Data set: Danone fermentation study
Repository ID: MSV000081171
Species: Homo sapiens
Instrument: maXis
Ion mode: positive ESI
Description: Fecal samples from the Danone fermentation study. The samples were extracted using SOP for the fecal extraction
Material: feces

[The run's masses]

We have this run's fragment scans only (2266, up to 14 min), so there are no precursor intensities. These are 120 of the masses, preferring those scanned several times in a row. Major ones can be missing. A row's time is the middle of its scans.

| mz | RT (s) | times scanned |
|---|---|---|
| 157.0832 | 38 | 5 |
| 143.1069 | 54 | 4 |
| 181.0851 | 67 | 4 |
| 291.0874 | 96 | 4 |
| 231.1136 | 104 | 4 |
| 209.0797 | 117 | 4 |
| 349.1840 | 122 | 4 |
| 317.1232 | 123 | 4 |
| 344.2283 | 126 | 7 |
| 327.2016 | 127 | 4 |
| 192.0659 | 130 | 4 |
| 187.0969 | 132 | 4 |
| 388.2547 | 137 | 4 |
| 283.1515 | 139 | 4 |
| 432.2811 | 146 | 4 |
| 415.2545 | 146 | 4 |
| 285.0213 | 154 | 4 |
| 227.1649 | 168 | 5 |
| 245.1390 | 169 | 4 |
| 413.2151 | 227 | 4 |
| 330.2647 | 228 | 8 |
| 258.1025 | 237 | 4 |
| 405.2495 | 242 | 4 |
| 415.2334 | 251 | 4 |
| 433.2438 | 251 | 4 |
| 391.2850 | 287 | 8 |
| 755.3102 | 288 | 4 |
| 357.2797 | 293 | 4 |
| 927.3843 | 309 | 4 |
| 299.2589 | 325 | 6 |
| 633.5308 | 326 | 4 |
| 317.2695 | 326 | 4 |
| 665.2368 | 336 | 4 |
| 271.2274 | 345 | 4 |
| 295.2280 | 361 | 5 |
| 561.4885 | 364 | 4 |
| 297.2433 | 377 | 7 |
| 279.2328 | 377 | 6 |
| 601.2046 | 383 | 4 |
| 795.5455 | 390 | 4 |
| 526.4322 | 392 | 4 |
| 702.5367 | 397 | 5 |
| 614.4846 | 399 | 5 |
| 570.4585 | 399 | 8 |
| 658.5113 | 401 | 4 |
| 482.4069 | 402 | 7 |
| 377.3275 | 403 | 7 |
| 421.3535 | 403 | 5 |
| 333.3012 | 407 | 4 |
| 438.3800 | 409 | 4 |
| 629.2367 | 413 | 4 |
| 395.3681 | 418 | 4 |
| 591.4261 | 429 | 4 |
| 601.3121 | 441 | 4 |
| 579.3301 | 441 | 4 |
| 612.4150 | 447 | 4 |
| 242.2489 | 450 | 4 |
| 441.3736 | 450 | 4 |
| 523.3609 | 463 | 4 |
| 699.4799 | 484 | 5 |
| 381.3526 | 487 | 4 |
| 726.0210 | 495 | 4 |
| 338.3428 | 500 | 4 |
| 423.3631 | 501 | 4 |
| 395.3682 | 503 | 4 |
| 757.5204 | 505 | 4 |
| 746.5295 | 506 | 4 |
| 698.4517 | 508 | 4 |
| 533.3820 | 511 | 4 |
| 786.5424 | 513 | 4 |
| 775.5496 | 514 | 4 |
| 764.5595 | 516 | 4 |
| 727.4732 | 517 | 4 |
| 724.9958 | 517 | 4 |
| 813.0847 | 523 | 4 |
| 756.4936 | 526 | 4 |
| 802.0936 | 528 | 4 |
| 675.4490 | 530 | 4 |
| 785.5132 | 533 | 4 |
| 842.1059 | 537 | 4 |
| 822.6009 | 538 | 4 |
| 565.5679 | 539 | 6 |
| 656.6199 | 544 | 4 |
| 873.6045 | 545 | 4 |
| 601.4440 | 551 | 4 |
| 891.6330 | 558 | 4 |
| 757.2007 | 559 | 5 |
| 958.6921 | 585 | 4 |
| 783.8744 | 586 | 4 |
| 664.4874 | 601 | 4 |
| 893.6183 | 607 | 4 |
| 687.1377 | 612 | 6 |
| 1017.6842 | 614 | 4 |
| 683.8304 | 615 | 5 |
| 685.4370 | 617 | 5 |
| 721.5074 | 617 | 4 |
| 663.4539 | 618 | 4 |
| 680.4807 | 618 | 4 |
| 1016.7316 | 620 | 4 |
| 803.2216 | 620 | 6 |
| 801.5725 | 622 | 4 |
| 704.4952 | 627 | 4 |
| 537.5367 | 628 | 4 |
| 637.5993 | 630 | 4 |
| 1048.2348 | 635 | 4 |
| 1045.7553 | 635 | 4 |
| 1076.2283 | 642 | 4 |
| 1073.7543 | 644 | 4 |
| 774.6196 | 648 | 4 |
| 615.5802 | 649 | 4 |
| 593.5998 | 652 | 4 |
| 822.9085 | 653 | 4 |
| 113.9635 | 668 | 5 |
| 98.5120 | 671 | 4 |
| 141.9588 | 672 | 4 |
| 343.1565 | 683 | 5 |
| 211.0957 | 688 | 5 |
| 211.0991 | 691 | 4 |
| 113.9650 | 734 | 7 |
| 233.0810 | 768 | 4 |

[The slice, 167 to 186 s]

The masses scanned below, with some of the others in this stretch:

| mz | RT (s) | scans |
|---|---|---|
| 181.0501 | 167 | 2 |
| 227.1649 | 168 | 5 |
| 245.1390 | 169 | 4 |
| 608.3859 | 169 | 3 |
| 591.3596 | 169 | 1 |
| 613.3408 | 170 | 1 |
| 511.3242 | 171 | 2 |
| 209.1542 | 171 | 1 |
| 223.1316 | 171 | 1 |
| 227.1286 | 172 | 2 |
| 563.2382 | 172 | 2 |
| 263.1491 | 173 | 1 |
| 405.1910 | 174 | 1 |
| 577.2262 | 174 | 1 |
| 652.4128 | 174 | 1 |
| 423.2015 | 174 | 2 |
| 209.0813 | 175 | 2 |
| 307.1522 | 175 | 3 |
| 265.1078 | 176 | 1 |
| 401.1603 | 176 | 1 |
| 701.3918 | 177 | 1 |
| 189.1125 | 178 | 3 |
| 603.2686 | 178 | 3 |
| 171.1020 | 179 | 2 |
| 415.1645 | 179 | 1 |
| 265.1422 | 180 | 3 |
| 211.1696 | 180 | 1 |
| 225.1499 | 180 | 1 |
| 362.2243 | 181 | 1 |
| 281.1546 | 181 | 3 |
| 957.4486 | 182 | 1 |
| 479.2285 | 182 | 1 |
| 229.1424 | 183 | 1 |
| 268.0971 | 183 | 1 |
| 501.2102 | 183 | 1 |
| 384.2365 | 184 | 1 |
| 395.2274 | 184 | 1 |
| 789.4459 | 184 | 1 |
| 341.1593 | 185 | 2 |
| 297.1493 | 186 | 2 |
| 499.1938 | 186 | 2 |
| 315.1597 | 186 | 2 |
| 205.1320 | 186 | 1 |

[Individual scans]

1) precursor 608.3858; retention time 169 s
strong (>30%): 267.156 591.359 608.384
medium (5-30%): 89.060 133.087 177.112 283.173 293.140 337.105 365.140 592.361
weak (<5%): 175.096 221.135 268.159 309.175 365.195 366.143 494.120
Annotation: The ion is C26H58NO14+. Likely class: Organooxygen compounds.
Peak assignments:
  608.384 C26H58NO14+ precursor
  591.359 C26H55O14+ loss of NH3
  293.140 C16H21O5+
  177.112 C8H17O4+
  175.096 C8H15O4+
  133.087 C6H13O3+
  89.060 C4H9O2+

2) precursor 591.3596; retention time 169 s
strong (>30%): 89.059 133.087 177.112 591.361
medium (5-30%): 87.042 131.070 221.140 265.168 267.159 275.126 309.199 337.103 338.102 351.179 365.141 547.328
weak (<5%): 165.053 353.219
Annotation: Likely HO-PEG13-OH, OCCOCCOCCOCCOCCOCCOCCOCCOCCOCCOCCOCCOCCO (C26H54O14, [M+H]+). Likely class: Organooxygen compounds.
Chance of each structure for C26H54O14 [M+H]+:
  HO-PEG13-OH, OCCOCCOCCOCCOCCOCCOCCOCCOCCOCCOCCOCCOCCO: 73%
  none of these: 27%
Peak assignments:
  591.361 C26H55O14+ precursor
  353.219 C16H33O8+ (piece *CCOCCOCCOCCOCCOCCOCCOCCO)
  267.159 C15H23O4+
  221.140 C10H21O5+ (piece *CCOCCOCCOCCOCCO)
  177.112 C8H17O4+ (piece *CCOCCOCCOCCO)
  133.087 C6H13O3+ (piece *CCOCCOCCO)
  131.070 C6H11O3+
  89.059 C4H9O2+ (piece *CCOCCO)

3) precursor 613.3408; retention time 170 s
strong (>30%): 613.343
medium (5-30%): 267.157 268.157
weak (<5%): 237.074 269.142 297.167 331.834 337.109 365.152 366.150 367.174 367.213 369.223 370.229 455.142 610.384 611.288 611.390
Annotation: Elutes with scan 2, and together they fit one molecule, C26H54O14, as [M+H]+ there and [M+Na]+ here. So this ion is probably C26H54NaO14+.

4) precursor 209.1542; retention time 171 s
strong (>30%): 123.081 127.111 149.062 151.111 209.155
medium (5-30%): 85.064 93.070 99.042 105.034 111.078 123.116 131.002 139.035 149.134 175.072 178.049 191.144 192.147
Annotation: The ion is C13H21O2+.

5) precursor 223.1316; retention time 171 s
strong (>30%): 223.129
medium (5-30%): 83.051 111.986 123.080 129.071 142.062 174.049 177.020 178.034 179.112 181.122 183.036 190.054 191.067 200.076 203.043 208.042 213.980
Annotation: Best ion formula, uncertain: C11H20NaO3+. A better scan would help confirm this.

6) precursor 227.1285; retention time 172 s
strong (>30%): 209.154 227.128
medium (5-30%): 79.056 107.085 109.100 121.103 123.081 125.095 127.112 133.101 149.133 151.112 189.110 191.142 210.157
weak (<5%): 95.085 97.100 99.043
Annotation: Best ion formula, uncertain: C12H19O4+.
Peak assignments:
  227.128 C12H19O4+ precursor
  151.112 C10H15O+ loss of C2H4O3
  149.133 C11H17+ loss of CH2O4
  133.101 C10H13+ loss of C2H6O4
  127.112 C8H15O+ loss of C4H4O3
  125.095 C8H13O+ loss of C4H6O3
  123.081 C8H11O+ loss of C4H8O3
  121.103 C9H13+ loss of C3H6O4
  109.100 C8H13+ loss of C4H6O4
  107.085 C8H11+ loss of C4H8O4
  99.043 C5H7O2+ loss of C7H12O2
  97.100 C7H13+ loss of C5H6O4
  95.085 C7H11+ loss of C5H8O4
  79.056 C6H7+ loss of C6H12O4

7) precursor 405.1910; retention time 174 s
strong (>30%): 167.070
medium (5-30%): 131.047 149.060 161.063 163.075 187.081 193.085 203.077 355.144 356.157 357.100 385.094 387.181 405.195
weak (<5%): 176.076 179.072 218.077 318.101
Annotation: Ion C22H29O7+, likely [M+H]+ of C22H28O7; structure open.
Peak assignments:
  405.195 C22H29O7+ precursor
  387.181 C22H27O6+ loss of H2O
  193.085 C11H13O3+
  179.072 C10H11O3+
  167.070 C9H11O3+
  163.075 C10H11O2+
  149.060 C9H9O2+

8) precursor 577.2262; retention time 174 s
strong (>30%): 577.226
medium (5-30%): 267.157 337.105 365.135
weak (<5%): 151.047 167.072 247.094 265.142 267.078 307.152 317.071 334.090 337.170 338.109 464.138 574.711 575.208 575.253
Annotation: Best ion formula, uncertain: C27H38NaO12+. A better scan would help confirm this.
Peak assignments:
  577.226 C27H38NaO12+ precursor
  365.135 C20H22NaO5+
  337.105 C18H18NaO5+
  317.071 C9H17O12+
  267.157 C13H24NaO4+
  247.094 C12H16NaO4+
  167.072 C9H11O3+

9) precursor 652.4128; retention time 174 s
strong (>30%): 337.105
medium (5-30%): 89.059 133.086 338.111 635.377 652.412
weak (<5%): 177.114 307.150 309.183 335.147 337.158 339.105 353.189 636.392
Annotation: Best ion formula, uncertain: C28H62NO15+.

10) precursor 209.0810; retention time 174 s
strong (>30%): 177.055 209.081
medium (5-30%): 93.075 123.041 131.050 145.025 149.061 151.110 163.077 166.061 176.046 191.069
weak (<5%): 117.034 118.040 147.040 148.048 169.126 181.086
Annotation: Ion C11H13O4+, likely [M+H]+ of C11H12O4; structure open. A better scan would help confirm this.
Chance of each structure for C11H12O4 [M+H]+:
  Sinapaldehyde, COc1cc(C=CC=O)cc(OC)c1O: 13%
  none of these: 87%
Peak assignments:
  209.081 C11H13O4+ precursor
  191.069 C11H11O3+ loss of H2O
  181.086 C10H13O3+ loss of CO
  177.055 C10H9O3+ loss of CH4O
  149.061 C9H9O2+ loss of C2H4O2
  131.050 C9H7O+ loss of C2H6O3
  117.034 C8H5O+ loss of C3H8O3

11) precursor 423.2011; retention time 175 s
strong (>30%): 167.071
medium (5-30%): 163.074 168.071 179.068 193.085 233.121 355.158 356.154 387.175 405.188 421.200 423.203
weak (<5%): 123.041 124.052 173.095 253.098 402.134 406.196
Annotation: Ion C22H31O8+, likely [M+H]+ of C22H30O8; structure open.
Chance of each structure for C22H30O8 [M+H]+:
  5,5'-Dimethoxysecoisolariciresinol, COc1cc(CC(CO)C(CO)Cc2cc(OC)c(O)c(OC)c2)cc(OC)c1O: 43%
  none of these: 57%
Peak assignments:
  423.203 C22H31O8+ precursor
  405.188 C22H29O7+ loss of H2O
  193.085 C11H13O3+
  167.071 C9H11O3+

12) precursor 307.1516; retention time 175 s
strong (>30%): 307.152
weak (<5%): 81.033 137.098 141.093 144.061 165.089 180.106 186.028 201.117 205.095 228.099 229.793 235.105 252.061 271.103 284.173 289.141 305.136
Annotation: Best ion formula, uncertain: C15H24NaO5+.

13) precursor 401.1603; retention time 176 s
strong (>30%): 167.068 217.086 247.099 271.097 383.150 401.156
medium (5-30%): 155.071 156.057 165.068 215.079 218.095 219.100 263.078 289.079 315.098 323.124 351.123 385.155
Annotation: Precursor loses H2O to 383.150.

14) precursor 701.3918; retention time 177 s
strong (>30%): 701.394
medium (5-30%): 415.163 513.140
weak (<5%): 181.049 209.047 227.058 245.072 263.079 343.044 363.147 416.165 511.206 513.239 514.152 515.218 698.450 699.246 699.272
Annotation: Best ion formula, uncertain: C30H62NaO16+. Another ion of the same compound would help confirm this.

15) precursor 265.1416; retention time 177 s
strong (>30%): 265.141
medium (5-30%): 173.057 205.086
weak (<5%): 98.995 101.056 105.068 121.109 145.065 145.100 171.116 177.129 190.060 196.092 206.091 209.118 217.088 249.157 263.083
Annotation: Best ion formula, uncertain: C13H22NaO4+. A better scan would help confirm this.

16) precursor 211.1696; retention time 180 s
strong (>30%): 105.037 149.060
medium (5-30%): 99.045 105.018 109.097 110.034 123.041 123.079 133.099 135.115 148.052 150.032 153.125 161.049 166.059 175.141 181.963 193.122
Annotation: Best ion formula, uncertain: C13H23O2+. Some main peaks are unassigned, so the spectrum may be mixed.

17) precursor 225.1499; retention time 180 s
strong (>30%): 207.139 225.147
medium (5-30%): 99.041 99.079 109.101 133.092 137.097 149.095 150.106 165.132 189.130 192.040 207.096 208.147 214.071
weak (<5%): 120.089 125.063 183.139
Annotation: Precursor loses H2O to 207.139. Tentative formulas, best first: C13H21O3+, score 0.93. If right, neutral C13H20O3, [M+H]+. Under C13H21O3+: fragment formulas: 207.139 C13H19O2+, 183.139 C11H19O2+, 137.097 C9H13O+, 109.101 C8H13+.

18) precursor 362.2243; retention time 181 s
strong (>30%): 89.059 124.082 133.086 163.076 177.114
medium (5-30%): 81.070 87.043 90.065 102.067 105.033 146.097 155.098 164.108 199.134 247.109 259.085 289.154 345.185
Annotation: Fragments with one fitting formula: 146.097 C10H12N+, 89.059 C4H9O2+, 87.043 C4H7O2+, 81.070 C6H9+. Possible markers: 89.059 (polyethylene glycol unit).

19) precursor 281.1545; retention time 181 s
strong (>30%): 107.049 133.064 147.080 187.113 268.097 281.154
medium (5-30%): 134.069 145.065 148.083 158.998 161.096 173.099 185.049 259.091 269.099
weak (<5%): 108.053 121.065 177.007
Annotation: Best ion formula, uncertain: C19H21O2+.
Chance of each structure:
  4-[7-(4-hydroxyphenyl)hepta-1,6-dienyl]phenol, Oc1ccc(C=CCCCC=Cc2ccc(O)cc2)cc1 as [M+H]+: 19%
  1,7-bis(4-hydroxyphenyl)-(6E)-6-hepten-3-ol, Oc1ccc(C=CCCC(O)CCc2ccc(O)cc2)cc1 as [M+H-H2O]+: 11%
  none of these: 70%
Peak assignments:
  281.154 C19H21O2+ precursor
  187.113 C13H15O+ loss of C6H6O
  161.096 C11H13O+ loss of C8H8O
  147.080 C10H11O+ loss of C9H10O
  145.065 C10H9O+ loss of C9H12O
  133.064 C9H9O+ loss of C10H12O
  107.049 C7H7O+ loss of C12H14O

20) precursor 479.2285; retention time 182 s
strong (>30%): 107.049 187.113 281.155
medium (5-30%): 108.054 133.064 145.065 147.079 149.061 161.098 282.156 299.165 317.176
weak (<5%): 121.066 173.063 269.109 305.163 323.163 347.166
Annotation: Tentatively OCC1OC(OC(CCc2ccc(O)cc2)CC(O)CCc2ccc(O)cc2)C(O)C(O)C1O or a related isomer (C25H34O9, [M+H]+). Likely class: Diarylheptanoids.
Chance of each structure for C25H34O9 [M+H]+:
  OCC1OC(OC(CCc2ccc(O)cc2)CC(O)CCc2ccc(O)cc2)C(O)C(O)C1O: 32%
  OCC1OC(OC(CCc2ccc(O)cc2)C(O)CCCc2ccc(O)cc2)C(O)C(O)C1O: 4%
  none of these: 64%
Peak assignments:
  347.166 C23H23O3+
  317.176 C19H25O4+ loss of C6H10O5
  299.165 C19H23O3+ loss of C6H12O6
  281.155 C19H21O2+ loss of C6H14O7
  187.113 C13H15O+
  149.061 C9H9O2+
  145.065 C10H9O+
  133.064 C9H9O+
  107.049 C7H7O+

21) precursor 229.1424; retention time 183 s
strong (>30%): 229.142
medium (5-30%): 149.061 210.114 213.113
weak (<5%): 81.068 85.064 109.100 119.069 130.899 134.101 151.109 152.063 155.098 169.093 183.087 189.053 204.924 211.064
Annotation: Best ion formula, uncertain: C12H21O4+. A better scan would help confirm this.

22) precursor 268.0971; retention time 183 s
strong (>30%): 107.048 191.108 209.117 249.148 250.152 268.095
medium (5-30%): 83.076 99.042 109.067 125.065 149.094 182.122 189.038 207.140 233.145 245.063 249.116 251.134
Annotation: Best ion formula, uncertain: C16H14NO3+. A better scan would help confirm this. Some main peaks are unassigned, so the spectrum may be mixed.

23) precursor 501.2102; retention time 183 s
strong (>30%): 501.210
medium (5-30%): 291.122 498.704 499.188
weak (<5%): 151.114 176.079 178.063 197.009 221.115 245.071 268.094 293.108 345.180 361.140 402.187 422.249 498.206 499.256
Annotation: Appears at about the same time as scan 20, and together they fit one molecule, C25H34O9, as [M+H]+ there and [M+Na]+ here. The ion is then C25H34NaO9+.

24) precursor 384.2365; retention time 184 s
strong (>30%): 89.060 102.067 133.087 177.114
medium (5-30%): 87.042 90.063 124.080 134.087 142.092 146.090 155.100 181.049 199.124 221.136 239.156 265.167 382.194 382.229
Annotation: Best ion formula, uncertain: C20H34NO6+. A better scan would help confirm this.
Peak assignments:
  265.167 C12H25O6+ loss of C8H9N
  181.049 C9H9O4+
  133.087 C6H13O3+
  89.060 C4H9O2+

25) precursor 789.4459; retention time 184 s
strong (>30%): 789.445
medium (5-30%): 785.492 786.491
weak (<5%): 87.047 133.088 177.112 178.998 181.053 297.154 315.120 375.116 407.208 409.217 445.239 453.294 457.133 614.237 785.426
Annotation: Best ion formula, uncertain: C34H70NaO18+. Another ion of the same compound would help confirm this.

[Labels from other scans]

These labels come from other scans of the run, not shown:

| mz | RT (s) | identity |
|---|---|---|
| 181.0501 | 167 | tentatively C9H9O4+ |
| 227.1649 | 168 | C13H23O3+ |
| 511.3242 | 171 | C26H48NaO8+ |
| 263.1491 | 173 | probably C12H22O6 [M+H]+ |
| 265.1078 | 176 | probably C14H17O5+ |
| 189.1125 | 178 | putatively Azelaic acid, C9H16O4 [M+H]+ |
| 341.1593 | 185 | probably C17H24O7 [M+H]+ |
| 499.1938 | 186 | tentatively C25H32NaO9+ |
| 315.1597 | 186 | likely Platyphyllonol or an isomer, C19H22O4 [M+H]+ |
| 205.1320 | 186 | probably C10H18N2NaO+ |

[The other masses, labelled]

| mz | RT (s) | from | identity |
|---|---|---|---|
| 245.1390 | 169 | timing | probably [M+H-H2O]+ of the molecule that gives 263.1491 (C12H22O6) |
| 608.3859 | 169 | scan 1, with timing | probably [M+NH4]+ of the molecule that gives 591.3596 (likely HO-PEG13-OH), usually a lab contaminant |
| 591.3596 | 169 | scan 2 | likely HO-PEG13-OH, C26H54O14 [M+H]+, usually a lab contaminant |
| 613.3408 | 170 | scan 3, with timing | probably [M+Na]+ of the molecule that gives 591.3596 (likely HO-PEG13-OH), usually a lab contaminant |
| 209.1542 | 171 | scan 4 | probably C13H21O2+ |
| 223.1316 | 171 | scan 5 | tentatively C11H20NaO3+ |
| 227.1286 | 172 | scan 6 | tentatively C12H19O4+ |
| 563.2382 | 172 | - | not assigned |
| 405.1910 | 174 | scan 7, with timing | probably [M+H-H2O]+ of the molecule that gives 423.2015 (C22H30O8) |
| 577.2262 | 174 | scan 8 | tentatively C27H38NaO12+ |
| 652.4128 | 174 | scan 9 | tentatively C28H62NO15+ |
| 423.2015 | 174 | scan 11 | probably C22H30O8 [M+H]+ |
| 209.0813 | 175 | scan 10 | probably C11H12O4 [M+H]+ |
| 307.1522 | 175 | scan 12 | tentatively C15H24NaO5+ |
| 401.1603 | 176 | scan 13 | not assigned |
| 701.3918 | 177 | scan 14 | tentatively C30H62NaO16+ |
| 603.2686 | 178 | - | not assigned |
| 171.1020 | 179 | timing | probably [M+H-H2O]+ of the molecule that gives 189.1125 (putatively Azelaic acid) |
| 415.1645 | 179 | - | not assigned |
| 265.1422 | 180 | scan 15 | tentatively C13H22NaO4+ |
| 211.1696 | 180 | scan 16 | tentatively C13H23O2+ (the spectrum may be mixed) |
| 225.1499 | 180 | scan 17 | not assigned |
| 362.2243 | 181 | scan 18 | not assigned |
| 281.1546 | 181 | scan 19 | tentatively C19H21O2+ |
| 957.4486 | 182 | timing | probably [2M+H]+ of the molecule that gives 479.2285 (C25H34O9) |
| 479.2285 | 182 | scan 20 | tentatively OCC1OC(OC(CCc2ccc(O)cc2)CC(O)CCc2ccc(O)cc2)C(O)C(O)C1O or an isomer, C25H34O9 [M+H]+ |
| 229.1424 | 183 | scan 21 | tentatively C12H21O4+ |
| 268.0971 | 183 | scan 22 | tentatively C16H14NO3+ (the spectrum may be mixed) |
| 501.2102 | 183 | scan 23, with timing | probably [M+Na]+ of the molecule that gives 479.2285 (C25H34O9) |
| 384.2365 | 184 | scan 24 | tentatively C20H34NO6+, in a PEG-type series, so probably a contaminant |
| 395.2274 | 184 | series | likely an ethoxylated polymer, in a series 44.026 Da apart in neutral mass |
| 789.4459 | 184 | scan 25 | tentatively C34H70NaO18+ |
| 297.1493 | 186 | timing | probably [M+H-H2O]+ of the molecule that gives 315.1597 (likely Platyphyllonol or an isomer) |

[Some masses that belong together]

- At 169 s, 3 masses probably come from one molecule, likely HO-PEG13-OH (C26H54O14), usually a lab contaminant: 591.3596 [M+H]+, 613.3408 [M+Na]+ and 608.3859 [M+NH4]+.
- At 173 s, 2 masses probably come from one molecule, C12H22O6: 263.1491 [M+H]+ and 245.1390 [M+H-H2O]+.
- At 174 s, 2 masses probably come from one molecule, C22H30O8: 423.2015 [M+H]+ and 405.1910 [M+H-H2O]+.
- At 178 s, 2 masses probably come from one molecule, putatively Azelaic acid (C9H16O4): 189.1125 [M+H]+ and 171.1020 [M+H-H2O]+.
- At 182 s, 3 masses probably come from one molecule, tentatively OCC1OC(OC(CCc2ccc(O)cc2)CC(O)CCc2ccc(O)cc2)C(O)C(O)C1O or an isomer (C25H34O9): 479.2285 [M+H]+, 501.2102 [M+Na]+ and 957.4486 [2M+H]+.
- At 186 s, 2 masses probably come from one molecule, likely Platyphyllonol or an isomer (C19H22O4): 315.1597 [M+H]+ and 297.1493 [M+H-H2O]+.